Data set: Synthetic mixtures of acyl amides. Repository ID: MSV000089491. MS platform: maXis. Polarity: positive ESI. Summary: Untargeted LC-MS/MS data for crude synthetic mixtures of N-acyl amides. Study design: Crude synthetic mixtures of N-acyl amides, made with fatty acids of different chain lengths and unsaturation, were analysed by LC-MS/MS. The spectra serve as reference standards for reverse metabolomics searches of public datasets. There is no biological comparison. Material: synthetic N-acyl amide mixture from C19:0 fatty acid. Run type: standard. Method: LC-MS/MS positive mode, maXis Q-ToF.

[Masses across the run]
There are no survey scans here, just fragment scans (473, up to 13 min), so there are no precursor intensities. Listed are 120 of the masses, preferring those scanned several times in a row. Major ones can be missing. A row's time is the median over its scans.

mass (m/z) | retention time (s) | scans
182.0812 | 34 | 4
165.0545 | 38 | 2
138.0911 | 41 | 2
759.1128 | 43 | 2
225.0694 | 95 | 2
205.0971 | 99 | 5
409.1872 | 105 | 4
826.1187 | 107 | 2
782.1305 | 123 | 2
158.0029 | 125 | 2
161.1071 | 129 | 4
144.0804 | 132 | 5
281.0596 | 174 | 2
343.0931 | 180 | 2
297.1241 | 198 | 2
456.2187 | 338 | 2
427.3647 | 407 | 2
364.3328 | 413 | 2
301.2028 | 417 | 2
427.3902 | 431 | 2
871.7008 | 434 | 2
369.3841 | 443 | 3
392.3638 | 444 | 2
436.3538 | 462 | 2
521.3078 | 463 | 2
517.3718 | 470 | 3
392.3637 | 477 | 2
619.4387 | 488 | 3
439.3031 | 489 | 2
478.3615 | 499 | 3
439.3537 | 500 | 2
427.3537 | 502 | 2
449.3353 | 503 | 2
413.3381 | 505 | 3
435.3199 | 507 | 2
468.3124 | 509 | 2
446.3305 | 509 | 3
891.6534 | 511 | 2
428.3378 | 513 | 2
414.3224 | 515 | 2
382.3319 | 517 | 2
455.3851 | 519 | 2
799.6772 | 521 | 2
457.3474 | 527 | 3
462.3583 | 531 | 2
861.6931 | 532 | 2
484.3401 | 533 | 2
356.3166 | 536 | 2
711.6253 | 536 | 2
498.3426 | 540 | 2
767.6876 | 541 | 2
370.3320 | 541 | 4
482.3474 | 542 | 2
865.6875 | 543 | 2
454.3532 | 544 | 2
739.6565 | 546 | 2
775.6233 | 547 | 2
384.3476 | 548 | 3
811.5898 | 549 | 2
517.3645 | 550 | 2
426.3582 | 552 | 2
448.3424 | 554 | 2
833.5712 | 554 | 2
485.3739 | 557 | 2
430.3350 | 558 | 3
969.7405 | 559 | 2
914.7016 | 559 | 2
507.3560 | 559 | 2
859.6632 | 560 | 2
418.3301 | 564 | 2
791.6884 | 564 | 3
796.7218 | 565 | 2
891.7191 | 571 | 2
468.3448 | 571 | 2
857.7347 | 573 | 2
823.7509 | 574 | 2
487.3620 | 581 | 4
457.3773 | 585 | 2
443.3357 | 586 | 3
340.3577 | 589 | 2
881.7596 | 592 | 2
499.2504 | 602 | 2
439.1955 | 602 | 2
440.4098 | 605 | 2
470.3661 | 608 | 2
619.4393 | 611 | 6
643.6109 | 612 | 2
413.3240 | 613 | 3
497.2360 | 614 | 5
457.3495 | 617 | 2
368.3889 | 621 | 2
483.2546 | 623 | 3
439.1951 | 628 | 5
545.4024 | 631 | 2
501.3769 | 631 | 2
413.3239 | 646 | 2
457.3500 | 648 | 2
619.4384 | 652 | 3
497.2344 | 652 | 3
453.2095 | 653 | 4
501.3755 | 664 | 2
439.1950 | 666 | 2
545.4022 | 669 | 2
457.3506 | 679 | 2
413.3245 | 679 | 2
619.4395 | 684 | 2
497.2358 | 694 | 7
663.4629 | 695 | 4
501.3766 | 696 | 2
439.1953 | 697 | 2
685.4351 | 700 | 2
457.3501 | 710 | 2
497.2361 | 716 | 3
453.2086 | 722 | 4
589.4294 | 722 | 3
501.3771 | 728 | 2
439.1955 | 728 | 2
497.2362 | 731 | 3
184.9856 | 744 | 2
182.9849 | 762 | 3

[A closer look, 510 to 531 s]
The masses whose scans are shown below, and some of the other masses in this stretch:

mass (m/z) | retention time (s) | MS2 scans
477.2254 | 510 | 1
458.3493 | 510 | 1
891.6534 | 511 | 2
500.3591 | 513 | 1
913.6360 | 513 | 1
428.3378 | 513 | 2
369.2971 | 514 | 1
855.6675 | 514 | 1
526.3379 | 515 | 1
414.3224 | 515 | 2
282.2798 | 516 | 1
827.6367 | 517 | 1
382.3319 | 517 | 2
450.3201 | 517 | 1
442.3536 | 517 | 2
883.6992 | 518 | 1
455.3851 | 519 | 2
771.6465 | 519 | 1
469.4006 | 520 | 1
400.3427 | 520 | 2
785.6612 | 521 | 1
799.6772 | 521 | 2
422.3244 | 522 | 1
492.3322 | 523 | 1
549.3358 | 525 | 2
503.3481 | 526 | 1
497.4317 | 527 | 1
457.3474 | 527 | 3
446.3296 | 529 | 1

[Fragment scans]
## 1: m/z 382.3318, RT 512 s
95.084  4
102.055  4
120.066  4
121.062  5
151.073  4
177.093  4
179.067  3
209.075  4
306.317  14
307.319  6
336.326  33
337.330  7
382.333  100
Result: Composition C23H44NO3+; not identified further.

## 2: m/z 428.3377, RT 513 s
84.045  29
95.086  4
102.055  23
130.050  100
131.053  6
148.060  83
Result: Putatively Glu-C19:0 (C24H45NO5, [M+H]+): CCCCCCCCCCCCCCCCCCC(=O)NC(CCC(=O)O)C(=O)O Chain isomers are possible.
Peak assignments:
  148.060 C5H10NO4+
  130.050 C5H8NO3+
  102.055 C4H8NO2+
  95.086 C7H11+
  84.045 C4H6NO+

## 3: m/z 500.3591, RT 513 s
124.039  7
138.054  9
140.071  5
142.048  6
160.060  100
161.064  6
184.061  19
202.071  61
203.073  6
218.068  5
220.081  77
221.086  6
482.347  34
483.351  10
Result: Tentative composition C27H50NO7+. Estimated probability 0.51.
Peak assignments:
  482.347 C27H48NO6+ loss of H2O
  220.081 C8H14NO6+
  202.071 C8H12NO5+
  184.061 C8H10NO4+
  160.060 C6H10NO4+
  138.054 C7H8NO2+
  124.039 C6H6NO2+

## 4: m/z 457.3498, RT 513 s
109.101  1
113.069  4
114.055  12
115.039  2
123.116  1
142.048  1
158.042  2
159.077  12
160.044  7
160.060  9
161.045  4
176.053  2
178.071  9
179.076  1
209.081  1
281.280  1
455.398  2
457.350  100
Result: Fragments with one fitting formula: 115.039 C5H7O3+, 114.055 C5H8NO2+, 109.101 C8H13+.

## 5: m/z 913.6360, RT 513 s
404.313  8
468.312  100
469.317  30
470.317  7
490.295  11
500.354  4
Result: C48H94N2NaO8S2+; most likely C24H47NO4S as [2M+Na]+. No structure assigned. This ion alone may not settle the call. Estimated probability 0.89.

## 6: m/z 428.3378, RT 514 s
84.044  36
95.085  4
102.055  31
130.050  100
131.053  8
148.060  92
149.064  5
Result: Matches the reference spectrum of Glu-C19:0. Formula C24H45NO5, ion [M+H]+, structure CCCCCCCCCCCCCCCCCCC(=O)NC(CCC(=O)O)C(=O)O. Branching and double-bond position are not determined by this spectrum.
Peak assignments:
  148.060 C5H10NO4+
  130.050 C5H8NO3+
  102.055 C4H8NO2+
  95.085 C7H11+
  84.044 C4H6NO+

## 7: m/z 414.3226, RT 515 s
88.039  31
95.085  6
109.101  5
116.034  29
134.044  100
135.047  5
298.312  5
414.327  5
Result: Composition C23H44NO5+; not identified further. Estimated probability 1.00.
Peak assignments:
  134.044 C4H8NO4+
  116.034 C4H6NO3+
  109.101 C8H13+
  95.085 C7H11+
  88.039 C3H6NO2+

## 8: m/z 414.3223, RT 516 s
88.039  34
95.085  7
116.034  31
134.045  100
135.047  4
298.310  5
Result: Composition C23H44NO5+; not identified further. Estimated probability 1.00. Class: Carboxylic acids and derivatives.
Peak assignments:
  298.310 C19H40NO+
  134.045 C4H8NO4+
  116.034 C4H6NO3+
  95.085 C7H11+
  88.039 C3H6NO2+

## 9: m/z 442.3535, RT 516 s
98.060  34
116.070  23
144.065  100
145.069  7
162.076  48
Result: Composition C25H48NO5+; not identified further. Estimated probability 1.00.
Peak assignments:
  162.076 C6H12NO4+
  144.065 C6H10NO3+
  116.070 C5H10NO2+
  98.060 C5H8NO+

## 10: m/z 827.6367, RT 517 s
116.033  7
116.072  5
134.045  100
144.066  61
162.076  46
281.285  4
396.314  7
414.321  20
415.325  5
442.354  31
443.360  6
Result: C46H87N2O10+; most likely C23H43NO5 as [2M+H]+. No structure assigned. This ion alone may not settle the call. Estimated probability 0.83.
Peak assignments:
  414.321 C23H44NO5+
  162.076 C6H12NO4+
  144.066 C6H10NO3+
  134.045 C4H8NO4+
  116.033 C4H6NO3+

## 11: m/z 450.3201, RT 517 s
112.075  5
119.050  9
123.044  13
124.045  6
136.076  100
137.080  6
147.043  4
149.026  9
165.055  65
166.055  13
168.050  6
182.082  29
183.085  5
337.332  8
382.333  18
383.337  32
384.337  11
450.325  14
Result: Appears at about the same time as scan 2, and together they fit one molecule, C24H45NO5, as [M+H]+ there and [M+Na]+ here. That would make the ion C24H45NNaO5+.
Peak assignments:
  165.055 C9H9O3+
  147.043 C9H7O2+
  136.076 C8H10NO+
  123.044 C7H7O2+
  112.075 C6H10NO+

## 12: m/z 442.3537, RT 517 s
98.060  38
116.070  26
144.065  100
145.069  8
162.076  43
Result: Composition C25H48NO5+; not identified further. Estimated probability 1.00.
Peak assignments:
  162.076 C6H12NO4+
  144.065 C6H10NO3+
  116.070 C5H10NO2+
  98.060 C5H8NO+

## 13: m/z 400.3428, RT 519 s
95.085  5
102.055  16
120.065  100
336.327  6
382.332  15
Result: Level 2: C23H45NO4 | [M+H]+ | C(CCCCCCCCCC)CCCCCCCC(=O)NC(C(=O)O)C(C)O Chain isomers are possible.
Peak assignments:
  382.332 C23H44NO3+ loss of H2O
  336.327 C22H42NO+ loss of CH2O2 + H2O
  120.065 C4H10NO3+
  102.055 C4H8NO2+
  95.085 C7H11+

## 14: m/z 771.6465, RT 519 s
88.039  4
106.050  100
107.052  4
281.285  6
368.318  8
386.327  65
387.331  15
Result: Tentative composition C44H87N2O8+. This scan alone may not settle the call. Estimated probability 0.74.
Peak assignments:
  386.327 C22H44NO4+
  106.050 C3H8NO3+
  88.039 C3H6NO2+

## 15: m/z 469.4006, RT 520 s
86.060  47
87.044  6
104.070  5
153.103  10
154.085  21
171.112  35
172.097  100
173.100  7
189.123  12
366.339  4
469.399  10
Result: Tentative composition C27H53N2O4+. Estimated probability 0.70.
Peak assignments:
  469.399 C27H53N2O4+ precursor
  189.123 C8H17N2O3+
  172.097 C8H14NO3+
  171.112 C8H15N2O2+
  154.085 C8H12NO2+
  104.070 C4H10NO2+
  87.044 C4H7O2+
  86.060 C4H8NO+

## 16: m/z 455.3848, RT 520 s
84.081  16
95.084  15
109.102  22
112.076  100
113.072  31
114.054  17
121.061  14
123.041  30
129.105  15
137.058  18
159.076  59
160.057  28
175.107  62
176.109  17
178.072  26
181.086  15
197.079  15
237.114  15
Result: Tentative composition C26H51N2O4+. Estimated probability 0.76.
Peak assignments:
  197.079 C10H13O4+
  181.086 C10H13O3+
  175.107 C7H15N2O3+
  159.076 C6H11N2O3+
  121.061 C3H9N2O3+
  114.054 C5H8NO2+
  113.072 C5H9N2O+
  112.076 C6H10NO+
  84.081 C5H10N+
Candidates for C26H50N2O4 [M+H]+, with the chance of each:
  6-(dodecanoylamino)-2-(octanoylamino)hexanoic acid, CCCCCCCCCCCC(=O)NCCCCC(NC(=O)CCCCCCC)C(=O)O, p=0.19
  not listed, p=0.81

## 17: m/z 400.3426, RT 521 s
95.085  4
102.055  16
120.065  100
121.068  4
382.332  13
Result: C23H45NO4, [M+H]+, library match (level 2). SMILES CCCCCCCCCCCCCCCCCCC(=O)NC(C(=O)O)C(C)O Chain isomers are possible.
Peak assignments:
  382.332 C23H44NO3+ loss of H2O
  120.065 C4H10NO3+
  102.055 C4H8NO2+
  95.085 C7H11+

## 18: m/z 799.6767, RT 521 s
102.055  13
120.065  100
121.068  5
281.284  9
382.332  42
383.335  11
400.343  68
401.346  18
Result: Elutes with scan 13, and the two masses fit one molecule, C23H45NO4, as [M+H]+ there and [2M+H]+ here. The ion is then C46H91N2O8+.
Peak assignments:
  400.343 C23H46NO4+
  382.332 C23H44NO3+
  281.284 C19H37O+
  120.065 C4H10NO3+
  102.055 C4H8NO2+

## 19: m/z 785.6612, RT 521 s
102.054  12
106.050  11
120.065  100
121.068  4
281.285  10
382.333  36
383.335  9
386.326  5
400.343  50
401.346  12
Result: Fragments with one fitting formula: 120.065 C4H10NO3+, 106.050 C3H8NO3+, 102.054 C4H8NO2+.

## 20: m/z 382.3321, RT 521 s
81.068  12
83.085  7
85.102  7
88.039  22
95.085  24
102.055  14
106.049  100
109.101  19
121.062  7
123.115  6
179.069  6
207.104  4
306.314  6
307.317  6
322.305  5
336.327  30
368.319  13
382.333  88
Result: Comes out with scan 13, and together they fit one molecule, C23H45NO4, as [M+H]+ there and [M+H-H2O]+ here. So this ion is probably C23H44NO3+.
Peak assignments:
  382.333 C23H44NO3+ precursor
  336.327 C22H42NO+ loss of CH2O2
  306.314 C21H40N+ loss of C2H4O3
  109.101 C8H13+
  106.049 C3H8NO3+
  102.055 C4H8NO2+
  95.085 C7H11+
  88.039 C3H6NO2+
  85.102 C6H13+
  83.085 C6H11+

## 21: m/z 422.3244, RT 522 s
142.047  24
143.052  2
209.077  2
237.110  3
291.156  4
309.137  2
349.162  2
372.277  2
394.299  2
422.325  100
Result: Comes out with scan 13, and together they fit one molecule, C23H45NO4, as [M+H]+ there and [M+Na]+ here. So this ion is probably C23H45NNaO4+.
Peak assignments:
  422.325 C23H45NNaO4+ precursor
  237.110 C11H18NaO4+
  142.047 C4H9NNaO3+

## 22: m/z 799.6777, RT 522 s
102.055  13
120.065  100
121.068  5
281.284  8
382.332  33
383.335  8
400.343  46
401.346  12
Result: Comes out with scan 13, and the two masses fit one molecule, C23H45NO4, as [M+H]+ there and [2M+H]+ here. That would make the ion C46H91N2O8+.
Peak assignments:
  400.343 C23H46NO4+
  382.332 C23H44NO3+
  281.284 C19H37O+
  120.065 C4H10NO3+
  102.055 C4H8NO2+

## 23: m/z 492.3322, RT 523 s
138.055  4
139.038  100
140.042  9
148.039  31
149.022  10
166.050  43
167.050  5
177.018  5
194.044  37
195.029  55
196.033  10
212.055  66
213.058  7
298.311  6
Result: Tentative composition C28H46NO6+. Estimated probability 0.84.
Peak assignments:
  298.311 C19H40NO+
  212.055 C9H10NO5+
  195.029 C9H7O5+
  194.044 C9H8NO4+
  177.018 C9H5O4+
  166.050 C8H8NO3+
  148.039 C8H6NO2+
  139.038 C7H7O3+
  138.055 C7H8NO2+

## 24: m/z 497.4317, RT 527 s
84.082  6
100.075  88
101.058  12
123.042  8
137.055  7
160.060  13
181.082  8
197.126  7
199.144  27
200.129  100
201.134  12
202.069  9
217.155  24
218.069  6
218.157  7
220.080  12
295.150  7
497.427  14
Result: Tentative composition C29H57N2O4+. Estimated probability 0.88.
Peak assignments:
  200.129 C10H18NO3+
  199.144 C10H19N2O2+
  160.060 C6H10NO4+
  137.055 C3H9N2O4+
  100.075 C5H10NO+

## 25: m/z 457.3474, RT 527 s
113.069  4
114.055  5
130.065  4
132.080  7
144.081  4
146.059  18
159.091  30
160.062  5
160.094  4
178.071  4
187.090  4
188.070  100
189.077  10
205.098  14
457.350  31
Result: Tentative formulas, best first: C25H49N2O3S+, score 0.14. Fragments with one fitting formula: 159.091 C10H11N2+, 132.080 C9H10N+, 114.055 C5H8NO2+. Possible markers: 159.091 (tryptophan immonium).

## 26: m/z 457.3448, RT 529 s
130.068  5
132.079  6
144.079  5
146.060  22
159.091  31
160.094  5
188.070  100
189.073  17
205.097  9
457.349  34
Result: [M+H]+ of C28H44N2O3; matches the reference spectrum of CCCCCCCCCCCCCCCCC(=O)NC(Cc1c[nH]c2ccccc12)C(=O)O. Branching and double-bond position are not determined by this spectrum.
Peak assignments:
  205.097 C11H13N2O2+
  188.070 C11H10NO2+
  159.091 C10H11N2+
  146.060 C9H8NO+

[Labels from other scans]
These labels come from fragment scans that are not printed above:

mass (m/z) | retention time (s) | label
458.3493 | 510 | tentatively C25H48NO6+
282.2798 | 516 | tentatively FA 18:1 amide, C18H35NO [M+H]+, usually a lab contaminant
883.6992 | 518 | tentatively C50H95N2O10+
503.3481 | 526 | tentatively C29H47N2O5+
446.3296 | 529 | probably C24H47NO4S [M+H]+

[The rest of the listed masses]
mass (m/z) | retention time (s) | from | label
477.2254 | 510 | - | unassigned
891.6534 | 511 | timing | probably [2M+H]+ of the molecule that gives 913.6360 (C24H47NO4S)
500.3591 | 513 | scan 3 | tentatively C27H50NO7+
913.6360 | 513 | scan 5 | probably C24H47NO4S [2M+Na]+
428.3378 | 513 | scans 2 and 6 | putatively Glu-C19:0 or an isomer, C24H45NO5 [M+H]+
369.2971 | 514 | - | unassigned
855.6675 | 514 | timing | probably [2M+H]+ of the molecule that gives 428.3378 (putatively Glu-C19:0 or an isomer)
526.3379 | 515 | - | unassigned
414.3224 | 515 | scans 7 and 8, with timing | probably [M+H]+ of the molecule that gives 827.6367 (C23H43NO5)
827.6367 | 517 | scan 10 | probably C23H43NO5 [2M+H]+
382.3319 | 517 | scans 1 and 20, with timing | probably [M+H-H2O]+ of the molecule that gives 400.3427 (putatively CCCCCCCCCCCCCCCCCCC(=O)NC(C(=O)O)C(C)O or an isomer)
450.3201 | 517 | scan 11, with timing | probably [M+Na]+ of the molecule that gives 428.3378 (putatively Glu-C19:0 or an isomer)
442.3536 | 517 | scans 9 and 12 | C25H48NO5+
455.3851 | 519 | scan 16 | tentatively C26H51N2O4+
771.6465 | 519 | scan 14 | tentatively C44H87N2O8+
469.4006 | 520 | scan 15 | tentatively C27H53N2O4+
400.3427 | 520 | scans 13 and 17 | putatively CCCCCCCCCCCCCCCCCCC(=O)NC(C(=O)O)C(C)O or an isomer, C23H45NO4 [M+H]+
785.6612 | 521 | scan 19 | unassigned
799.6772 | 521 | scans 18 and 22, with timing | probably [2M+H]+ of the molecule that gives 400.3427 (putatively CCCCCCCCCCCCCCCCCCC(=O)NC(C(=O)O)C(C)O or an isomer)
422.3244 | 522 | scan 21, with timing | probably [M+Na]+ of the molecule that gives 400.3427 (putatively CCCCCCCCCCCCCCCCCCC(=O)NC(C(=O)O)C(C)O or an isomer)
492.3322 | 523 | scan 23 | tentatively C28H46NO6+
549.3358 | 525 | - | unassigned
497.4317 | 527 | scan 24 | tentatively C29H57N2O4+
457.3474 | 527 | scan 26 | putatively CCCCCCCCCCCCCCCCC(=O)NC(Cc1c[nH]c2ccccc12)C(=O)O or an isomer, C28H44N2O3 [M+H]+

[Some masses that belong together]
- At 513 s, 2 masses probably come from one molecule, C24H47NO4S: 913.6360 [2M+Na]+ and 891.6534 [2M+H]+.
- At 513 s, 3 masses probably come from one molecule, putatively Glu-C19:0 or an isomer (C24H45NO5): 428.3378 [M+H]+, 450.3201 [M+Na]+ and 855.6675 [2M+H]+.
- At 517 s, 2 masses probably come from one molecule, C23H43NO5: 827.6367 [2M+H]+ and 414.3224 [M+H]+.
- At 520 s, 4 masses probably come from one molecule, putatively CCCCCCCCCCCCCCCCCCC(=O)NC(C(=O)O)C(C)O or an isomer (C23H45NO4): 400.3427 [M+H]+, 422.3244 [M+Na]+, 382.3319 [M+H-H2O]+ and 799.6772 [2M+H]+.